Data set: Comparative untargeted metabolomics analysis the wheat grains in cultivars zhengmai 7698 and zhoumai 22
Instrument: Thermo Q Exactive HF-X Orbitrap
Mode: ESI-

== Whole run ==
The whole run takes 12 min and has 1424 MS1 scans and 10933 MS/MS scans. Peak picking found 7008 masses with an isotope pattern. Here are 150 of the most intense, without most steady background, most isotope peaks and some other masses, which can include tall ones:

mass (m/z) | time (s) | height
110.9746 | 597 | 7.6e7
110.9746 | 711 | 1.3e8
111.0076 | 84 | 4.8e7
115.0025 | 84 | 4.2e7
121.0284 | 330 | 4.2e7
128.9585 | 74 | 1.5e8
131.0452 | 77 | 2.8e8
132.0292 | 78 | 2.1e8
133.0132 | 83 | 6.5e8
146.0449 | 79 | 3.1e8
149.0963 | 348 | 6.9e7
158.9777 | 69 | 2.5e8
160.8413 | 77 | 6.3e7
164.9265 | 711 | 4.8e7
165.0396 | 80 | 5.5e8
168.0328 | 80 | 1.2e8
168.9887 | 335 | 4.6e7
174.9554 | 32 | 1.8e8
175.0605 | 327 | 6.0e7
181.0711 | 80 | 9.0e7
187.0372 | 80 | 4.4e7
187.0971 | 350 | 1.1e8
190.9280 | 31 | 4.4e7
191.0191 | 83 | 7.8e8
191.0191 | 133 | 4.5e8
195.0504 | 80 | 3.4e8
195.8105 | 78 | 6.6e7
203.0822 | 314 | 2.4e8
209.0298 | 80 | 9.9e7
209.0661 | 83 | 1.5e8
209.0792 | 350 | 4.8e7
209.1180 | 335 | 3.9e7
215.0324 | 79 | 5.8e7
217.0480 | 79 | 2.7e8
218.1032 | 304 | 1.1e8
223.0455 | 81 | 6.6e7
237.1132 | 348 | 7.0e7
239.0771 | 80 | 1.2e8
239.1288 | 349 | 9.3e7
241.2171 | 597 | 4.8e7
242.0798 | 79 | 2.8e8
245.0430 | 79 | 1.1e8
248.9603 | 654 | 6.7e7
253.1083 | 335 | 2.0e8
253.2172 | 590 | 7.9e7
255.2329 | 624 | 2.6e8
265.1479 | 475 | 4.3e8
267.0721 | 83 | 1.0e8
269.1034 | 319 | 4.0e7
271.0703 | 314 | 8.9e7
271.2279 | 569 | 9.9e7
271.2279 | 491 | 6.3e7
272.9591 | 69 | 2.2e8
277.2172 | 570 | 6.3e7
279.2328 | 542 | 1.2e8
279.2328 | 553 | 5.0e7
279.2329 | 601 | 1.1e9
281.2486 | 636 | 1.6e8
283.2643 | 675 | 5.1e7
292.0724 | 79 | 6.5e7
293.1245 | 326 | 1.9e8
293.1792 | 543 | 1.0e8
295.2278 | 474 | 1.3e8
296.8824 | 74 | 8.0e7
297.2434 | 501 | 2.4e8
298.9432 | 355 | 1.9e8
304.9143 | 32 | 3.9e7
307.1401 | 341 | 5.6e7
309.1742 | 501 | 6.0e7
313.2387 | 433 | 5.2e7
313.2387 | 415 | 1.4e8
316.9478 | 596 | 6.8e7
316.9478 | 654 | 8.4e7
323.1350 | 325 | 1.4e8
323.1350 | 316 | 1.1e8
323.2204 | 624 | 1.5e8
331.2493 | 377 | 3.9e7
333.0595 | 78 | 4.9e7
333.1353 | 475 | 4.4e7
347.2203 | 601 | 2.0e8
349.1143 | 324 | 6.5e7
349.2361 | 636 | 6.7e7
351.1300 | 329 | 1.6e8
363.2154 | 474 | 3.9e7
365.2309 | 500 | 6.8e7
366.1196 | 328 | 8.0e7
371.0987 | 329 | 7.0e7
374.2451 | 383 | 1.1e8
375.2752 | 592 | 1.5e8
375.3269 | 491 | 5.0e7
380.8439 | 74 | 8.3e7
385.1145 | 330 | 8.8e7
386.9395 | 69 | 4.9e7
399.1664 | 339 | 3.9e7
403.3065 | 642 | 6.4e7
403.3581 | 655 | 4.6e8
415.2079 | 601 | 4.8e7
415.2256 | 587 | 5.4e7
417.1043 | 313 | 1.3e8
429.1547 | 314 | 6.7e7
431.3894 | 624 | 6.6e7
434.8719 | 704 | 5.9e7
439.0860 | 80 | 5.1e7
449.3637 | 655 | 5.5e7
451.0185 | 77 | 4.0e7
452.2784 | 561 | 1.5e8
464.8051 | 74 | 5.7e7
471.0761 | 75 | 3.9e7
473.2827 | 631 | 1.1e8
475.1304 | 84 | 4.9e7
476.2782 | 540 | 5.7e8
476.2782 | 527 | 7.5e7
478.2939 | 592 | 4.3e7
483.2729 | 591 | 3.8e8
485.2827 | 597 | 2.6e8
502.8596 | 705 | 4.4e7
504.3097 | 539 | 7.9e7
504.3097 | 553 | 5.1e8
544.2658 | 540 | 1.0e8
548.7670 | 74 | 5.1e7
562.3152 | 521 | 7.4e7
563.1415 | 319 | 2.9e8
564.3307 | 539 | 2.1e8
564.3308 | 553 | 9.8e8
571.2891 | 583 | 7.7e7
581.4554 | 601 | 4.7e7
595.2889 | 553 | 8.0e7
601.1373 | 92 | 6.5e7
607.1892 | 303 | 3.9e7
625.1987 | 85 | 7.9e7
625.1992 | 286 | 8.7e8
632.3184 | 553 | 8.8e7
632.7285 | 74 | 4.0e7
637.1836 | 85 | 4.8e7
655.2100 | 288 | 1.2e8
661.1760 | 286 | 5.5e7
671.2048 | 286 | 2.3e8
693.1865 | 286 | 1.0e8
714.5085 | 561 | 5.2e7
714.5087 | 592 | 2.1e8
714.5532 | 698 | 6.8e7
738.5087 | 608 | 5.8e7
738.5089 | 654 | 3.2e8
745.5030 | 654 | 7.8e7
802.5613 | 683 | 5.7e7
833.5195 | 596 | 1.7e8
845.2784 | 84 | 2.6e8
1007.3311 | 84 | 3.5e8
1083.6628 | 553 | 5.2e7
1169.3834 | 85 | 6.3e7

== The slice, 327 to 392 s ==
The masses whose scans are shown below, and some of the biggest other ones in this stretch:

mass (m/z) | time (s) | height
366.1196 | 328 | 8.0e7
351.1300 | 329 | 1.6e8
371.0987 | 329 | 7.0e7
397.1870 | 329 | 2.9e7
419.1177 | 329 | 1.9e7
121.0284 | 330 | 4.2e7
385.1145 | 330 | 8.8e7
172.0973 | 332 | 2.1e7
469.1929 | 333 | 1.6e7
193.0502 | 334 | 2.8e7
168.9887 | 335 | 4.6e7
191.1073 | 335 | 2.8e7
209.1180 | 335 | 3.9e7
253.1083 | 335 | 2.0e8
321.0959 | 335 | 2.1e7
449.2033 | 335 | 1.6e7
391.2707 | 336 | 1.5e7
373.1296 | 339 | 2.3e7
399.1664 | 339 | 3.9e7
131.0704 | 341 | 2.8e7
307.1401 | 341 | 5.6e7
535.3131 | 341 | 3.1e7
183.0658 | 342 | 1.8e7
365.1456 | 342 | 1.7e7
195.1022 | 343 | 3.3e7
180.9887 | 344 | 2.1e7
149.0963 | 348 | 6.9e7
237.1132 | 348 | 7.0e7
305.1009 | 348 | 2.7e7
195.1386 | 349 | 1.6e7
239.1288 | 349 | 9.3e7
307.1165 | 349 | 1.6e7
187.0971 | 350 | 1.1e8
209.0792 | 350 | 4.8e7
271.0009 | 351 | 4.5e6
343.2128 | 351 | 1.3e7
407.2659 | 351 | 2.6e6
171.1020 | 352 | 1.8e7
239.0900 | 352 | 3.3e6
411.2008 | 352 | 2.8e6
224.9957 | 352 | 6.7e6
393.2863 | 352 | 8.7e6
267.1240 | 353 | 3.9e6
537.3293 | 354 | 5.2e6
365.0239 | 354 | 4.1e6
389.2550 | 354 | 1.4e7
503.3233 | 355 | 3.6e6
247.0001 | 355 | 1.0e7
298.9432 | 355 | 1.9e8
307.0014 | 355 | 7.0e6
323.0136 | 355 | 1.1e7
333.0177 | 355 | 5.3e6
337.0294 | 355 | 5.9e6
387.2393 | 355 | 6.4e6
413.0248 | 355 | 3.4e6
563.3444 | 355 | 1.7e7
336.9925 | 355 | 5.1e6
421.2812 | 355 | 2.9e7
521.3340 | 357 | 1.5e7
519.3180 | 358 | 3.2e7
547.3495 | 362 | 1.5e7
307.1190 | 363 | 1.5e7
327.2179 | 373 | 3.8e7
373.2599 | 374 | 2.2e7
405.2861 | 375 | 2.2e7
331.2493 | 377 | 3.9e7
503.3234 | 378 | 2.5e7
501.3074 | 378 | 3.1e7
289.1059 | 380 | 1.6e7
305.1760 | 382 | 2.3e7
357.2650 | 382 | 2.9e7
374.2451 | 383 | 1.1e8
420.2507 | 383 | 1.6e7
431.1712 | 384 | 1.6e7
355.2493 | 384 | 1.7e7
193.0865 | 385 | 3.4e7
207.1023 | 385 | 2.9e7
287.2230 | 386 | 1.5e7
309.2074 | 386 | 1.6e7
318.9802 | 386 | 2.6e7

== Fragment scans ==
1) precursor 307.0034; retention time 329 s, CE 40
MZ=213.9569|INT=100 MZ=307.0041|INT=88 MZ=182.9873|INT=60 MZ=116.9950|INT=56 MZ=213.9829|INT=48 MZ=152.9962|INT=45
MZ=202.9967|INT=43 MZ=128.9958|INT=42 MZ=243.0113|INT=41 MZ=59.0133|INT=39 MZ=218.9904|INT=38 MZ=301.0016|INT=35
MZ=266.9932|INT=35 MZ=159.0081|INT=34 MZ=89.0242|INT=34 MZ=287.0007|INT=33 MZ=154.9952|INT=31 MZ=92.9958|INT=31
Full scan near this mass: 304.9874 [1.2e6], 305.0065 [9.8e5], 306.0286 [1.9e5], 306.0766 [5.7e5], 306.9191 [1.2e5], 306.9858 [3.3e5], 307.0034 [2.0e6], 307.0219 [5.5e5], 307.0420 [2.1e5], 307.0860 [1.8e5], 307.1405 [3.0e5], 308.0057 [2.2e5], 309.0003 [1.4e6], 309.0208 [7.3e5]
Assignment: No annotation.

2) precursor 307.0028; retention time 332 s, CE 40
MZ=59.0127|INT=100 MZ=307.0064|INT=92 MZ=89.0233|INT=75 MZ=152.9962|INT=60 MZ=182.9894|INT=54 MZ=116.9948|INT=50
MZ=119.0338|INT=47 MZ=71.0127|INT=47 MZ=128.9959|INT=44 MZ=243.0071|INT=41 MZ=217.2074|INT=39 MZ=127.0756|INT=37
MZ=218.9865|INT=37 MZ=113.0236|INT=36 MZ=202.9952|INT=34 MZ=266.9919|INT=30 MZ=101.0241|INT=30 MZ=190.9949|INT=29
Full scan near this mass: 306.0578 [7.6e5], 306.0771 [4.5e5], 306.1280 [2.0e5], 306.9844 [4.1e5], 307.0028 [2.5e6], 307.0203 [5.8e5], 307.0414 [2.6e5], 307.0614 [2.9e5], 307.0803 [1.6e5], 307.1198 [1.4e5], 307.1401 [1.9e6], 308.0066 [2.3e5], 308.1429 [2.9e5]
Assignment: The ion at 152.9962 would be the monomer if this is a proton-bound dimer. The spectrum may be mixed.

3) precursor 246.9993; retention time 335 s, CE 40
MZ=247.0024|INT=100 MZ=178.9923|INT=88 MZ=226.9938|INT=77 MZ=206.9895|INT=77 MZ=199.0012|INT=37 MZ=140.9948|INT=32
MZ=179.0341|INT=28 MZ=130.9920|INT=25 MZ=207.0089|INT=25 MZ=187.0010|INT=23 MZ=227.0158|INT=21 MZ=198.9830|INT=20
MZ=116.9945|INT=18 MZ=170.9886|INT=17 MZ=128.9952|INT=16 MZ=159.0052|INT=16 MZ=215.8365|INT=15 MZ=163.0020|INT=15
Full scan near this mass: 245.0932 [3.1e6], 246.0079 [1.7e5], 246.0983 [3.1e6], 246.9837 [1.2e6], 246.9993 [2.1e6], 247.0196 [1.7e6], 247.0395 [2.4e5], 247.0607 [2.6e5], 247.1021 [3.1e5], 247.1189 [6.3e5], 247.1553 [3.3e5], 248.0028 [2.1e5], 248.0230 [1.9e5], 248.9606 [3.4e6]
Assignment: Not annotated. The spectrum may be mixed.

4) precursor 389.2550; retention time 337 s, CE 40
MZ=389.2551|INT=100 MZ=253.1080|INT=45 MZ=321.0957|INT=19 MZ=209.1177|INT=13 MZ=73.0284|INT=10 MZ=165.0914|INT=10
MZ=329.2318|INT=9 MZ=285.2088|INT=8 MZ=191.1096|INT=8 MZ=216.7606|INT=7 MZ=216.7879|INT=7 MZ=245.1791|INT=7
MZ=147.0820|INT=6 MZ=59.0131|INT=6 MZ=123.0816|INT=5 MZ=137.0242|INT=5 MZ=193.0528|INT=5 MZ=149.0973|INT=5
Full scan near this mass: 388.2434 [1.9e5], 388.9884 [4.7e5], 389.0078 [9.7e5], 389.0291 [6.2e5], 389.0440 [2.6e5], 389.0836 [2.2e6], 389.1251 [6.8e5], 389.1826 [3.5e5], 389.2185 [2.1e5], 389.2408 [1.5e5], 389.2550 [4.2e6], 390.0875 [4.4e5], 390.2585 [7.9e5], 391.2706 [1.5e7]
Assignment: Not annotated. The spectrum may be mixed.

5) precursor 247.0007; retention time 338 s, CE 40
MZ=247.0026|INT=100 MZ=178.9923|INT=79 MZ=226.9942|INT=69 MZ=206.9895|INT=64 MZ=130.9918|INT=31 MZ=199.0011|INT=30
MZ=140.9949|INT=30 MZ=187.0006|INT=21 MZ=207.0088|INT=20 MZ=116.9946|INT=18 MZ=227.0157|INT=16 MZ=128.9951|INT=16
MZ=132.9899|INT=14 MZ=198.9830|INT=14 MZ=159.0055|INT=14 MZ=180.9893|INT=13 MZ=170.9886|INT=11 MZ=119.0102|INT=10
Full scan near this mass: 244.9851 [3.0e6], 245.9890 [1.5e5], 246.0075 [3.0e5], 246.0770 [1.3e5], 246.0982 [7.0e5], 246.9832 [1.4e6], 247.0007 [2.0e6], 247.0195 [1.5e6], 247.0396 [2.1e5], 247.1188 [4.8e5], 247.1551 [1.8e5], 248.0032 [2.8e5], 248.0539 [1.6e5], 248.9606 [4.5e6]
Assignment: Losses from the precursor: HF to 226.9942. The spectrum may be mixed.

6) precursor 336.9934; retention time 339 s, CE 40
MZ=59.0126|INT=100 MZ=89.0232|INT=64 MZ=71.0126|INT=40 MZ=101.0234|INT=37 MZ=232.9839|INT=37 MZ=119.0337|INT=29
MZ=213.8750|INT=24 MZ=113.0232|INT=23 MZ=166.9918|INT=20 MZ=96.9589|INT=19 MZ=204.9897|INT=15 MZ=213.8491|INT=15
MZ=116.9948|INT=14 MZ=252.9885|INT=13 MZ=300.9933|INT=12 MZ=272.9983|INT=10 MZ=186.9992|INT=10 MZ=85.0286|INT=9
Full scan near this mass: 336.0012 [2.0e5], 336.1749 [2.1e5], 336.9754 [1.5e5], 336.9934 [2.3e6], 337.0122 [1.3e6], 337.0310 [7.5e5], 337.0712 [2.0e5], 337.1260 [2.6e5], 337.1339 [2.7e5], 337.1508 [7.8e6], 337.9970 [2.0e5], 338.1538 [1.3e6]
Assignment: Ion formula probably C8H5F7NaO5-. This ion alone may not settle the call. Confidence 0.64. The spectrum may be mixed.
Assigned peaks: 300.9933 = C7H4F7O5-; 272.9983 = C6H4F7O4-; 252.9885 = C7H3F5NaO3-; 204.9897 = C3H3F5NaO3-; 113.0232 = C5H5O3-; 101.0234 = C4H5O3-; 89.0232 = C3H5O3-; 85.0286 = C4H5O2-; 71.0126 = C3H3O2-; 59.0126 = C2H3O2-

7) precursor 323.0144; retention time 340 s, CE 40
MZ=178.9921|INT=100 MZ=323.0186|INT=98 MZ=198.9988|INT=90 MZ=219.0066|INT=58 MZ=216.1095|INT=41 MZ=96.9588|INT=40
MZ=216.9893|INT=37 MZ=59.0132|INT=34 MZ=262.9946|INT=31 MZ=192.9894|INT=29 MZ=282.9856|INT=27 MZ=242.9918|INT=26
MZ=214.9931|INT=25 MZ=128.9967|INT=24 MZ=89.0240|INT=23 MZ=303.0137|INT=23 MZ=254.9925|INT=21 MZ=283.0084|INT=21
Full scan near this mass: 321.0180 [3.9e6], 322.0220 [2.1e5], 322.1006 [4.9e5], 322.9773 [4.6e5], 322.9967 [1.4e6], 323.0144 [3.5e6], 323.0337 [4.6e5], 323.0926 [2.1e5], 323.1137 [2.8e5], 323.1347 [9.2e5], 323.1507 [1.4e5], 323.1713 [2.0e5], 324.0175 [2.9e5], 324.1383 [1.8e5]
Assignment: Not annotated. The spectrum may be mixed.

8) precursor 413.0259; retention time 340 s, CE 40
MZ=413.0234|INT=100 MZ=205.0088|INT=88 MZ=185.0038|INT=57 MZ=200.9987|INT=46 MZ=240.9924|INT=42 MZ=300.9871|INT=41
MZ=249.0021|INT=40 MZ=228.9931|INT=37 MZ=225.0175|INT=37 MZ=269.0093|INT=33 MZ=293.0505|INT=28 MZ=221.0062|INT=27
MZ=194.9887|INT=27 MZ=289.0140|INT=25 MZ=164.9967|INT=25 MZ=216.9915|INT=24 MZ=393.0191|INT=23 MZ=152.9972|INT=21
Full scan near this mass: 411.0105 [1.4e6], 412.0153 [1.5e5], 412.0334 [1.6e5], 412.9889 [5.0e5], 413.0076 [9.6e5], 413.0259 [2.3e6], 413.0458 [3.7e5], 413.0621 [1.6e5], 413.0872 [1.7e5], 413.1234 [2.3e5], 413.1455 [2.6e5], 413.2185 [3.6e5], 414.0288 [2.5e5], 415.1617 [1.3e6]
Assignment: Formula candidates: C10H15N4O10P2- 0.20. The spectrum may be mixed.

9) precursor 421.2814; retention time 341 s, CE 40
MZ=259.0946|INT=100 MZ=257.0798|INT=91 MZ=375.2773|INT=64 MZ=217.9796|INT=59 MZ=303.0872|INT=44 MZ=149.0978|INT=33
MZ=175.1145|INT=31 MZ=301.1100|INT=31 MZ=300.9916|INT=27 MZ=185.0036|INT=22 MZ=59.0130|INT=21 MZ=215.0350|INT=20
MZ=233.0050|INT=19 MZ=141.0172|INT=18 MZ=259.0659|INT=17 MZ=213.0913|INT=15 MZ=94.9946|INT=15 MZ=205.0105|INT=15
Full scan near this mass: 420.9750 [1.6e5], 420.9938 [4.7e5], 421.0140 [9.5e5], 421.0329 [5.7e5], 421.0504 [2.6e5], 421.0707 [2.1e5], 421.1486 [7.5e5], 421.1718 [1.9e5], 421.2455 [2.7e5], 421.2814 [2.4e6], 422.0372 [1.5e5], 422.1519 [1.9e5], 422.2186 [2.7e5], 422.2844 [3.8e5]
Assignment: Ion formula probably C21H41O8-. This ion alone may not settle the call. The spectrum may be mixed.

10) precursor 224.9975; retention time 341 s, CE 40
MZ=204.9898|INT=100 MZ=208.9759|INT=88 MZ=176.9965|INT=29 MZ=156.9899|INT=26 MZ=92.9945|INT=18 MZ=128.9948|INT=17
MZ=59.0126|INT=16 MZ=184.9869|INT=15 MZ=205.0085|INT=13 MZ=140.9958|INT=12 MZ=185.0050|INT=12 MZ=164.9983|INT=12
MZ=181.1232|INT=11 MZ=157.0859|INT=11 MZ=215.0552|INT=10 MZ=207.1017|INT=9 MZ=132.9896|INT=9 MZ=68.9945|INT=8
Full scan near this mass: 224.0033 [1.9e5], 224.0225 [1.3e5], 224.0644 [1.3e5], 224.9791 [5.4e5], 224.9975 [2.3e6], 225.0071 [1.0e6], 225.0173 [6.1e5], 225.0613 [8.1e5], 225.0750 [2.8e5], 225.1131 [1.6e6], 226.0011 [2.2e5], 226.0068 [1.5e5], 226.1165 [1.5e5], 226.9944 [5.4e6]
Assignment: Losses from the precursor: HF to 204.9898. The spectrum may be mixed.

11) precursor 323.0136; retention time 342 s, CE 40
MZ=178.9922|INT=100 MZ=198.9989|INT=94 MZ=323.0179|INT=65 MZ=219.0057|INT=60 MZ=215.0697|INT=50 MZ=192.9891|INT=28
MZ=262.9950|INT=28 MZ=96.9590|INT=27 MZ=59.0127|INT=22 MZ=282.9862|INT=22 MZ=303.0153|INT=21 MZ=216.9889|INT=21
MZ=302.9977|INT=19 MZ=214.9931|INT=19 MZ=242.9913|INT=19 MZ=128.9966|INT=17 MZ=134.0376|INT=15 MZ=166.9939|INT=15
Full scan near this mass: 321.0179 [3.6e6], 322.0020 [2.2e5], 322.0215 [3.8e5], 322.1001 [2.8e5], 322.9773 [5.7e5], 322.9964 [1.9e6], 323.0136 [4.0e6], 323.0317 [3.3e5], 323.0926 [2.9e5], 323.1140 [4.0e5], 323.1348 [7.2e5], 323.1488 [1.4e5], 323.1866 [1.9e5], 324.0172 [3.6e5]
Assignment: Unassigned. The spectrum may be mixed.

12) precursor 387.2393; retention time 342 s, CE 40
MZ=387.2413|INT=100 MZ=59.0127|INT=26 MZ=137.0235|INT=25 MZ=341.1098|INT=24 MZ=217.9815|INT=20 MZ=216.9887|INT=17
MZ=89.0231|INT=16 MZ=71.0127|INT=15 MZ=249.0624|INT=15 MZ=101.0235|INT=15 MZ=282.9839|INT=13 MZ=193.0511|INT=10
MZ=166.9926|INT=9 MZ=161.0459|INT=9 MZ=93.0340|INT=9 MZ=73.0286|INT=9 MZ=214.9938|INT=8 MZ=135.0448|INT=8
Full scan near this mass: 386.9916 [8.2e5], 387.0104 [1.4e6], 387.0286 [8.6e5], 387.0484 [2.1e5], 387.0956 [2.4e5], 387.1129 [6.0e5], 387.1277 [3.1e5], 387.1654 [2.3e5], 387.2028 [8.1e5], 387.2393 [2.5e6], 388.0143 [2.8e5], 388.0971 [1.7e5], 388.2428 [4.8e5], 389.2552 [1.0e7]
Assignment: No confident match or formula. The spectrum may be mixed.

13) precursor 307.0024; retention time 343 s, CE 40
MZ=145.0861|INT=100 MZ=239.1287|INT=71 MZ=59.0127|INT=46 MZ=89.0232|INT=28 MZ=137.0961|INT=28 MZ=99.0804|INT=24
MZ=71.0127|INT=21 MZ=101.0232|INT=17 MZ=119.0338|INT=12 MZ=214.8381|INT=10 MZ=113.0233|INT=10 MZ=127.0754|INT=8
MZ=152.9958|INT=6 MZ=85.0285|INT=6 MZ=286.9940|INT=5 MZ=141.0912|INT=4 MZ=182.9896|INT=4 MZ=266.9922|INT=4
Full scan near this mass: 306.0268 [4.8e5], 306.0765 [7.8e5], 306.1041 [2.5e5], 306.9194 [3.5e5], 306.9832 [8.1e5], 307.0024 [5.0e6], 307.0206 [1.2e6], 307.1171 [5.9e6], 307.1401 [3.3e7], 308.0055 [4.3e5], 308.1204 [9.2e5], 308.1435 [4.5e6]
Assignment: Not annotated. The spectrum may be mixed.

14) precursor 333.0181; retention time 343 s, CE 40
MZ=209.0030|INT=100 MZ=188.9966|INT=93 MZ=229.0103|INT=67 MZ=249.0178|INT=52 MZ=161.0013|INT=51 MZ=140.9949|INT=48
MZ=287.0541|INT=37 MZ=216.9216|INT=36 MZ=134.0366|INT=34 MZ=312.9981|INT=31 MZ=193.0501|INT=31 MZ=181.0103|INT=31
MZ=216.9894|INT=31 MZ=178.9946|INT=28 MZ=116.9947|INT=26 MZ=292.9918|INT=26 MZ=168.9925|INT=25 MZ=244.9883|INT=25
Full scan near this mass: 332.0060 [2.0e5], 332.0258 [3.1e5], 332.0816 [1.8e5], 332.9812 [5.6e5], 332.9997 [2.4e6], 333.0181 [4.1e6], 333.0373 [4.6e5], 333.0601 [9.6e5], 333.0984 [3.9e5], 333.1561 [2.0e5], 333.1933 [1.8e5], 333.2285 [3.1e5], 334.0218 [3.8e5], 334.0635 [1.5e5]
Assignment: Probably not a sample metabolite as such: cobalt adduct ion, CoC7H18N2O7S-. Confidence 0.62. The spectrum may be mixed.

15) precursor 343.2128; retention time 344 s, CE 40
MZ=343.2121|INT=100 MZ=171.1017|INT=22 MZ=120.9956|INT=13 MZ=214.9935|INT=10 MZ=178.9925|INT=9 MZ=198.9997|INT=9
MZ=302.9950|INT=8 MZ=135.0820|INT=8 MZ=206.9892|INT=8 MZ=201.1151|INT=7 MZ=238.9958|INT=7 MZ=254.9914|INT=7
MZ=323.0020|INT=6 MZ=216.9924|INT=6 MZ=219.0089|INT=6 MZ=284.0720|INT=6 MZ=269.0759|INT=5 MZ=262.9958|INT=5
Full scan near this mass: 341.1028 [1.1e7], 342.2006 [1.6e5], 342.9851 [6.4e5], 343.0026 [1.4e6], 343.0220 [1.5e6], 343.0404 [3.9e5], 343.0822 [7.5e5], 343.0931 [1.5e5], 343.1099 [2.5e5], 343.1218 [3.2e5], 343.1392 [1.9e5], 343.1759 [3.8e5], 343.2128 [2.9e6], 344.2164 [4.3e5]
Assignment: Ion formula probably C18H31O6-. The spectrum may be mixed.

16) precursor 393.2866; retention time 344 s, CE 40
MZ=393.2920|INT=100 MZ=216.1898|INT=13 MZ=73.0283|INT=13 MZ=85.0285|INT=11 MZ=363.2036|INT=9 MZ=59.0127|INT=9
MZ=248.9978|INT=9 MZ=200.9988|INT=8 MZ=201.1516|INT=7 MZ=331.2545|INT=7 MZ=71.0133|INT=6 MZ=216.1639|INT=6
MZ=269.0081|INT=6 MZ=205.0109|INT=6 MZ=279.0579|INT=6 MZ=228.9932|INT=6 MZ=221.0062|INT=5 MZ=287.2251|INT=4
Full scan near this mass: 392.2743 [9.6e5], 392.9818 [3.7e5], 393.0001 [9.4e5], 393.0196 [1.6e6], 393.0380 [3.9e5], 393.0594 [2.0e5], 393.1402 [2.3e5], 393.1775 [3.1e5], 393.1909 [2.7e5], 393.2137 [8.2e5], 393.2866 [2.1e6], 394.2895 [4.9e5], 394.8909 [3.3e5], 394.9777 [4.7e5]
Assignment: Unknown. The spectrum may be mixed.

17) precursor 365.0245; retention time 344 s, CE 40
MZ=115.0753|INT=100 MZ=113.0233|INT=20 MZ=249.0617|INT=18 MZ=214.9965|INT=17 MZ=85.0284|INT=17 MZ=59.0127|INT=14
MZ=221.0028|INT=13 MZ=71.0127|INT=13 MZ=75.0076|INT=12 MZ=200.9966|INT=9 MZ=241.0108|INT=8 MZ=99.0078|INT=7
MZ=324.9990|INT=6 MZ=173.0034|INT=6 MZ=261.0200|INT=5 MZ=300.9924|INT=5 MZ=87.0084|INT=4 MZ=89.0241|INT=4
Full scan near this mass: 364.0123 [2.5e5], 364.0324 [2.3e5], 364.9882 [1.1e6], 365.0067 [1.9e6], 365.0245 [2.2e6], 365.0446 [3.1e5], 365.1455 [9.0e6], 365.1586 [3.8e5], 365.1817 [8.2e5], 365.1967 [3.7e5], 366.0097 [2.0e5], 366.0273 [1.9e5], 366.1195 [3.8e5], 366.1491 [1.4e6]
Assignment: No confident match or formula. The spectrum may be mixed.

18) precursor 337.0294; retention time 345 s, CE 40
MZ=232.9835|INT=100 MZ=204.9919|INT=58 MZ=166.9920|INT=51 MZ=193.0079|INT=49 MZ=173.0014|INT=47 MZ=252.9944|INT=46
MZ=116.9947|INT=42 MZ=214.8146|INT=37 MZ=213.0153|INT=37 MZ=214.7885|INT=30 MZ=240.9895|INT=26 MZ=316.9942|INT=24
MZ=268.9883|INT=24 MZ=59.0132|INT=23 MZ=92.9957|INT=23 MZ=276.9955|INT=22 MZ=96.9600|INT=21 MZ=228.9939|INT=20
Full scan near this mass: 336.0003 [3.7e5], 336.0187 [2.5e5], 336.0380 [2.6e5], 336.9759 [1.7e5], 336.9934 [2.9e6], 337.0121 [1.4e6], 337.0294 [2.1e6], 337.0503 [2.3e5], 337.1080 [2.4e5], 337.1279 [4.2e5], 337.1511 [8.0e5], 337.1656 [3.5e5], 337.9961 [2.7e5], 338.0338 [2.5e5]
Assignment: Unassigned. The spectrum may be mixed.

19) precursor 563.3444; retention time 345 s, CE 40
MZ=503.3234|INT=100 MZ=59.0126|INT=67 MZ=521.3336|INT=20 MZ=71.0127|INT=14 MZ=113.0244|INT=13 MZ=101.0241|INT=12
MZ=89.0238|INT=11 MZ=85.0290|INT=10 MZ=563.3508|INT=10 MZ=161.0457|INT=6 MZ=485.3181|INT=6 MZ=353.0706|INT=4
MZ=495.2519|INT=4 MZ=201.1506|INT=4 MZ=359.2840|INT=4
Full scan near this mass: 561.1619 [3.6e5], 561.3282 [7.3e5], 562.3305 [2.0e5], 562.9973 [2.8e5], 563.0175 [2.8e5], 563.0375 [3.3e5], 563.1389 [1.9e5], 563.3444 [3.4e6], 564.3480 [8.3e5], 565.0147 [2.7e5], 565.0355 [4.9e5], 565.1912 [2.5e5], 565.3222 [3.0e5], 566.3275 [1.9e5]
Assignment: Ion formula probably C28H51O11-. This ion alone may not settle the call.

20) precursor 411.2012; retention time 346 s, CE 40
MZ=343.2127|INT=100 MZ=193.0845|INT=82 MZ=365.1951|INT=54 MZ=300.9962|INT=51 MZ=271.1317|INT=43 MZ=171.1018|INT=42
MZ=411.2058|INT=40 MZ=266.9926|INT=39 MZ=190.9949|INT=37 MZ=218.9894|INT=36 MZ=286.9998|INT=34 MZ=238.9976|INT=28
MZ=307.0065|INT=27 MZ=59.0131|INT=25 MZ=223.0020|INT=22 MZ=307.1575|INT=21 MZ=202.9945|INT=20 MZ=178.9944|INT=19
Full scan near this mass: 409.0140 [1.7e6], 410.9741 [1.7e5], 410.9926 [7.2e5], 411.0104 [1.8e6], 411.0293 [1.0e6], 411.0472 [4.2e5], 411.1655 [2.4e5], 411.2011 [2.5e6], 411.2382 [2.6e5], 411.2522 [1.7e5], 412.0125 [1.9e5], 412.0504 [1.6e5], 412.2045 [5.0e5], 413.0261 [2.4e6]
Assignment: No confident match or formula. The spectrum may be mixed.

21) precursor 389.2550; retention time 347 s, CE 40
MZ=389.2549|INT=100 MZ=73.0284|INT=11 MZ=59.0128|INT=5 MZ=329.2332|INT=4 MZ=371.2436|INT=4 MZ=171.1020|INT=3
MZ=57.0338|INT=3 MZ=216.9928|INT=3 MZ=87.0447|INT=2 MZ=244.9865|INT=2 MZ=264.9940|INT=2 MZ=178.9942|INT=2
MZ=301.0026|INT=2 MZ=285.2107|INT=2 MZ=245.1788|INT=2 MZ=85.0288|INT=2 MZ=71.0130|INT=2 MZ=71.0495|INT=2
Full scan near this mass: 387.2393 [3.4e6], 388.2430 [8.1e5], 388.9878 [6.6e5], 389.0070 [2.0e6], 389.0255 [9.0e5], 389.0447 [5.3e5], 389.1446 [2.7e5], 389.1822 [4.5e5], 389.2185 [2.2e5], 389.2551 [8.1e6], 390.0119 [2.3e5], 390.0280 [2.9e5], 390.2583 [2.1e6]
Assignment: Formula candidates: C21H33N4O3- 0.15.

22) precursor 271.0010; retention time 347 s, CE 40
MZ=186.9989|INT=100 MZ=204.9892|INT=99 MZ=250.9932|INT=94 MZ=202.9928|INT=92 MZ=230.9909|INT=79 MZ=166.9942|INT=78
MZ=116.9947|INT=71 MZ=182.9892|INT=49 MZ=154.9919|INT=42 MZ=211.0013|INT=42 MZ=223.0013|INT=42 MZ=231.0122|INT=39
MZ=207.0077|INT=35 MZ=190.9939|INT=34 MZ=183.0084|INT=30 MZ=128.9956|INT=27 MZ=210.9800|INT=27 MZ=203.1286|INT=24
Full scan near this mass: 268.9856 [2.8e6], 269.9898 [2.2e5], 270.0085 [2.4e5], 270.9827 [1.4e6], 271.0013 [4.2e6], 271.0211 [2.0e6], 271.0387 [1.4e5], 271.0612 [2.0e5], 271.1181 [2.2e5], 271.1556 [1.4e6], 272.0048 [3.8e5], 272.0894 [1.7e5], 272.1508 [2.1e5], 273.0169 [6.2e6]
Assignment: Losses from the precursor: HF to 250.9932. The spectrum may be mixed.

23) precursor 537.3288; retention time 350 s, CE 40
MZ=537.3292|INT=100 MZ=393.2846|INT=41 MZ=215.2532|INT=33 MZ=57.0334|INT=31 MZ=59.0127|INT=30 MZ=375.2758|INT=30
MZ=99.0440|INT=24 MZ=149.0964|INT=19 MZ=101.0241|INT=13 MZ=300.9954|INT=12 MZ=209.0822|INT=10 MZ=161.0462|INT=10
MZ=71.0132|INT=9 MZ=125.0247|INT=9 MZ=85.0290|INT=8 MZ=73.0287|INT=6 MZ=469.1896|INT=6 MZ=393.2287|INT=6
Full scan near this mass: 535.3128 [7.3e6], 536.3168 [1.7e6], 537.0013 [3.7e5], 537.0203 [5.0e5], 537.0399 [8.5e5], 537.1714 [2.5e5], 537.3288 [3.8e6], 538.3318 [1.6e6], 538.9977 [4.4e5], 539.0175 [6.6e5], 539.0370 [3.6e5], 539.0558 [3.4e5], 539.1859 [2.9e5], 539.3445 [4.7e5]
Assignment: Unknown.

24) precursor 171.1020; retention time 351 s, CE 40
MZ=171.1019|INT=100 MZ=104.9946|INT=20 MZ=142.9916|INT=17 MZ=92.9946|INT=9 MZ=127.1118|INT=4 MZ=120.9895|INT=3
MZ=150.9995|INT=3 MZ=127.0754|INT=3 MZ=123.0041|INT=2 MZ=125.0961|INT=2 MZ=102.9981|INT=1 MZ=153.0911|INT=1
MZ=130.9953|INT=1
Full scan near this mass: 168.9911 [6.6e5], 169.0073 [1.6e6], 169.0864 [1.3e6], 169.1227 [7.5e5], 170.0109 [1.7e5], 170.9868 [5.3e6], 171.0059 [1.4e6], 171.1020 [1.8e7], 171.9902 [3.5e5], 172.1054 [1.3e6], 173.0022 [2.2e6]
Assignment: Ion formula probably C9H15O3-. Possibly formed in the source.

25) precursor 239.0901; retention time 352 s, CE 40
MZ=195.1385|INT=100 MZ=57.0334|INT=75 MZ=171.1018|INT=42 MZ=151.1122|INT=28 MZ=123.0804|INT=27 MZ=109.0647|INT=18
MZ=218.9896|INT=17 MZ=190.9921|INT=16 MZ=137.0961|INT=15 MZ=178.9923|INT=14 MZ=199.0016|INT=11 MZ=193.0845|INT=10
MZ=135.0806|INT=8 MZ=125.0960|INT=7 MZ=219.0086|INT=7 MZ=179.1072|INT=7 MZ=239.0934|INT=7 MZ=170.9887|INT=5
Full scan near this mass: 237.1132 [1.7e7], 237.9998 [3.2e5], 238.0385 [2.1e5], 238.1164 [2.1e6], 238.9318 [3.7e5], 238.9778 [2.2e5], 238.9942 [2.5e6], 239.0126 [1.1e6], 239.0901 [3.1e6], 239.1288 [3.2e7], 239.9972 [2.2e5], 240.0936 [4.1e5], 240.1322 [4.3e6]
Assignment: Ion formula probably C10H16NaO5-. This ion alone may not settle the call. Confidence 0.85. The spectrum may be mixed.
Assigned peaks: 171.1018 = C9H15O3-; 137.0961 = C9H13O-; 135.0806 = C9H11O-; 125.0960 = C8H13O-; 123.0804 = C8H11O-; 109.0647 = C7H9O-; 57.0334 = C3H5O-

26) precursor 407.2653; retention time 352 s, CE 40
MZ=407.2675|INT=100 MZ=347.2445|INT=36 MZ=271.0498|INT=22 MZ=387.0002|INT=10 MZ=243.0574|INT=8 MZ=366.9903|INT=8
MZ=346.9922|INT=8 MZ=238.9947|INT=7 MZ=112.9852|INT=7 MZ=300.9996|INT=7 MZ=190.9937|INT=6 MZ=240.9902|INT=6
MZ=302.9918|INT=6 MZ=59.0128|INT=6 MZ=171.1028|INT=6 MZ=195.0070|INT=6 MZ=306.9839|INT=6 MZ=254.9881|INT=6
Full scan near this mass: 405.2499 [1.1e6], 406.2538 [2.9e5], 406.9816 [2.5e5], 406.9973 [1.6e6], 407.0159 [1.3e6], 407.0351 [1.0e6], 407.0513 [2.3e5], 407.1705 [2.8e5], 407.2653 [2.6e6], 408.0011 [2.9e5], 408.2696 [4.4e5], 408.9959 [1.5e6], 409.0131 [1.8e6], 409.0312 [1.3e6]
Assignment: Unassigned. The spectrum may be mixed.

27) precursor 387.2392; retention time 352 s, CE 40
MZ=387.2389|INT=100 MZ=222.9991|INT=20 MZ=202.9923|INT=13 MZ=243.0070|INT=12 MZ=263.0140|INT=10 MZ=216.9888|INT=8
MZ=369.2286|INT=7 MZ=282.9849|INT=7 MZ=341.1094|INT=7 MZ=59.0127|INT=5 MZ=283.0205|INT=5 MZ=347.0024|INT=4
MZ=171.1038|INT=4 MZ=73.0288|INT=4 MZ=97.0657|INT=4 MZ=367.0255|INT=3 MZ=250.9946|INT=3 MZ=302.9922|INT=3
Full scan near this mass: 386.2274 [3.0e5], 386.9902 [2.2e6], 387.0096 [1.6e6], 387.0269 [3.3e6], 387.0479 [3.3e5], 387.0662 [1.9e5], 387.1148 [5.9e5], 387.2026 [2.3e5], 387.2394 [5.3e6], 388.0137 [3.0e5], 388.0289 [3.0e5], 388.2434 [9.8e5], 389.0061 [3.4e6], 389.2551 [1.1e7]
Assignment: Unknown. The spectrum may be mixed.

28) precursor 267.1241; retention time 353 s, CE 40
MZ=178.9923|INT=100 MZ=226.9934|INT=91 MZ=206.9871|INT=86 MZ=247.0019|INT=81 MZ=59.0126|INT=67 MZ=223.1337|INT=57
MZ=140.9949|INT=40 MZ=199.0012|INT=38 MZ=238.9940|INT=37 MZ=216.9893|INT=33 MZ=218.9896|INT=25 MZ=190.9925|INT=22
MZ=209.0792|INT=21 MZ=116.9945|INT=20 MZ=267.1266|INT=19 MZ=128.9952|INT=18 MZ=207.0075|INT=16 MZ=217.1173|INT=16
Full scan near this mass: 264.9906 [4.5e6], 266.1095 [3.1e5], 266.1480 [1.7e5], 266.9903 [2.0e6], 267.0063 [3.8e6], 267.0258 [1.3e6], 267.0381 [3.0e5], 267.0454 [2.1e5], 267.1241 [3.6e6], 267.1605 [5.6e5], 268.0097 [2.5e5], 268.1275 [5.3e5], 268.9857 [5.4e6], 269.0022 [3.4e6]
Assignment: Losses from the precursor: CO2 to 223.1337. The spectrum may be mixed.

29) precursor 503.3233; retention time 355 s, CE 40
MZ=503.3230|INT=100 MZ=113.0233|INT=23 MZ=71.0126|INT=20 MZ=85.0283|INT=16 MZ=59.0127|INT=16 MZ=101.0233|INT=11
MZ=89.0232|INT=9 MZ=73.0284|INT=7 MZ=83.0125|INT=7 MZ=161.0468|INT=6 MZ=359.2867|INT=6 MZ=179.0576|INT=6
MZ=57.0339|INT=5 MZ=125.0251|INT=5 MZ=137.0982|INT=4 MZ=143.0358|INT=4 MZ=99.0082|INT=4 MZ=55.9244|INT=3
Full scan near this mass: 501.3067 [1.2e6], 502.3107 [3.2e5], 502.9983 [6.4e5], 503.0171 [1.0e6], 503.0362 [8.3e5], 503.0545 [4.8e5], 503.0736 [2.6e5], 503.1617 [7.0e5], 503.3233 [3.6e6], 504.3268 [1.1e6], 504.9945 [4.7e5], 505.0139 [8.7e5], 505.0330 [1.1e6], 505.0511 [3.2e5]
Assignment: Not annotated. The spectrum may be mixed.

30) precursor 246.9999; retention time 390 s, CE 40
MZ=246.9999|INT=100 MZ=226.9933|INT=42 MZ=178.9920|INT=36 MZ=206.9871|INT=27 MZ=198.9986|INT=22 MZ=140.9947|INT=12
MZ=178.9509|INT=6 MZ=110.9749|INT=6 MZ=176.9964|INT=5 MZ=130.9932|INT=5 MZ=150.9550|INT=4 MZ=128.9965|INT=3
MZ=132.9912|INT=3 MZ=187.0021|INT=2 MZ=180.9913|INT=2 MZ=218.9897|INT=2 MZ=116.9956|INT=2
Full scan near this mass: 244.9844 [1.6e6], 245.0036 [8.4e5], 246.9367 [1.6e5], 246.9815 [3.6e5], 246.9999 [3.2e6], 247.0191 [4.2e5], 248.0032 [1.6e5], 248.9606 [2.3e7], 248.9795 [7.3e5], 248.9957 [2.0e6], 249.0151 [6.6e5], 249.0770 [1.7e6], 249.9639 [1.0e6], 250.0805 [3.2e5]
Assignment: Ion formula probably C8H2F7O-.

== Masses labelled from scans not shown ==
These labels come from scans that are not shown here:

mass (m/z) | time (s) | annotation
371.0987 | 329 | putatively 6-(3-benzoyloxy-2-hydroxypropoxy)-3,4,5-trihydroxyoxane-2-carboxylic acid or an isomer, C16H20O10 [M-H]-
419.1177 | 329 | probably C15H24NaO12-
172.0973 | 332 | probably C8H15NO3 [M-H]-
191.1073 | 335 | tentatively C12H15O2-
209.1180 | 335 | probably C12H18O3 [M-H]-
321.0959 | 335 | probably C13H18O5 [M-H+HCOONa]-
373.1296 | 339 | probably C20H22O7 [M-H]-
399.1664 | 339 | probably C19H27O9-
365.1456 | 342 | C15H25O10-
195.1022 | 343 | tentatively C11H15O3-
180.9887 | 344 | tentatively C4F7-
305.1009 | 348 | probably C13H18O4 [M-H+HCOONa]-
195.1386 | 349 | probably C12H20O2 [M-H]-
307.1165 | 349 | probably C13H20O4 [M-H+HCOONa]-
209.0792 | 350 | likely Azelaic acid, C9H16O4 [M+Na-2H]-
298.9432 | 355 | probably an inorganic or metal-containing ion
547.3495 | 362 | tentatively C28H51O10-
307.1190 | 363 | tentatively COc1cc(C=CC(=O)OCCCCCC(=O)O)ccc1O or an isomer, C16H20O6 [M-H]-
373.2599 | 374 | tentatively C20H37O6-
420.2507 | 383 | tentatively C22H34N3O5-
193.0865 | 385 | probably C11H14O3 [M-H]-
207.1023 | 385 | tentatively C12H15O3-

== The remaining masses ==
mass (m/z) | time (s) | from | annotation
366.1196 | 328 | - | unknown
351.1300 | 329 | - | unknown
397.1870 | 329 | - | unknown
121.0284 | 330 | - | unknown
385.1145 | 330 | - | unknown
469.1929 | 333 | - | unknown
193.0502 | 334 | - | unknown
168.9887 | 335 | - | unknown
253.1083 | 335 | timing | probably [M-H]- of the molecule that gives 321.0959 (C13H18O5)
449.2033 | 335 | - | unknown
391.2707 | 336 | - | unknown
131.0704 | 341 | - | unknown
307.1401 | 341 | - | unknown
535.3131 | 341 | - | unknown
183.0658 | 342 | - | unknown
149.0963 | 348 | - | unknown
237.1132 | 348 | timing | probably [M-H]- of the molecule that gives 305.1009 (C13H18O4)
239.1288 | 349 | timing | probably [M-H]- of the molecule that gives 307.1165 (C13H20O4)
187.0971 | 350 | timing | probably [M-H]- of the molecule that gives 209.0792 (likely Azelaic acid)
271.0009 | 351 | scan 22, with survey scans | probably an isotope peak of 269.0021
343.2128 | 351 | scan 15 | tentatively C18H31O6- (the spectrum may be mixed)
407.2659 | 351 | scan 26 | unknown
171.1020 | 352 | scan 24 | tentatively C9H15O3-
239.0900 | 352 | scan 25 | tentatively C10H16NaO5- (the spectrum may be mixed)
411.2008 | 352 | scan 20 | unknown
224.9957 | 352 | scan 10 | unknown
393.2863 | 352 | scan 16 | unknown
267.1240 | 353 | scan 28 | unknown
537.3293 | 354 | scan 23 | unknown
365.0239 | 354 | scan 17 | unknown
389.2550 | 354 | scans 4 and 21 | unknown
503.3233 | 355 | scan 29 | unknown
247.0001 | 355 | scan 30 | tentatively C8H2F7O-
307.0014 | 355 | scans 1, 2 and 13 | unknown
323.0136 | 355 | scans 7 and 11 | unknown
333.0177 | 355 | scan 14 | probably a cobalt adduct ion
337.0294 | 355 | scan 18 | unknown
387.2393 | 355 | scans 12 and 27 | unknown
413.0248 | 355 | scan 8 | unknown
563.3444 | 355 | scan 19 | tentatively C28H51O11-
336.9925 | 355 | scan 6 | tentatively C8H5F7NaO5- (the spectrum may be mixed)
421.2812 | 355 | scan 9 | tentatively C21H41O8- (the spectrum may be mixed)
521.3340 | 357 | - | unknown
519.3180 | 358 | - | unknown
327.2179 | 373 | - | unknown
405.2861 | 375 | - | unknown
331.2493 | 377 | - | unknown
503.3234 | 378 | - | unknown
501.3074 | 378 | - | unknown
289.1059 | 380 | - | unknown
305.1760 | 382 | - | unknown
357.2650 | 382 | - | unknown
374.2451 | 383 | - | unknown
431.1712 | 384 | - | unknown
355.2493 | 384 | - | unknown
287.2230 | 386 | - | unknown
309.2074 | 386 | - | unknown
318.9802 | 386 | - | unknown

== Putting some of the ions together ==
- At 335 s, 2 masses probably come from one molecule, C13H18O5: 321.0959 [M-H+HCOONa]- and 253.1083 [M-H]-.
- At 348 s, 2 masses probably come from one molecule, C13H18O4: 305.1009 [M-H+HCOONa]- and 237.1132 [M-H]-.
- At 349 s, 2 masses probably come from one molecule, C13H20O4: 307.1165 [M-H+HCOONa]- and 239.1288 [M-H]-.
- At 350 s, 2 masses probably come from one molecule, likely Azelaic acid (C9H16O4): 209.0792 [M+Na-2H]- and 187.0971 [M-H]-.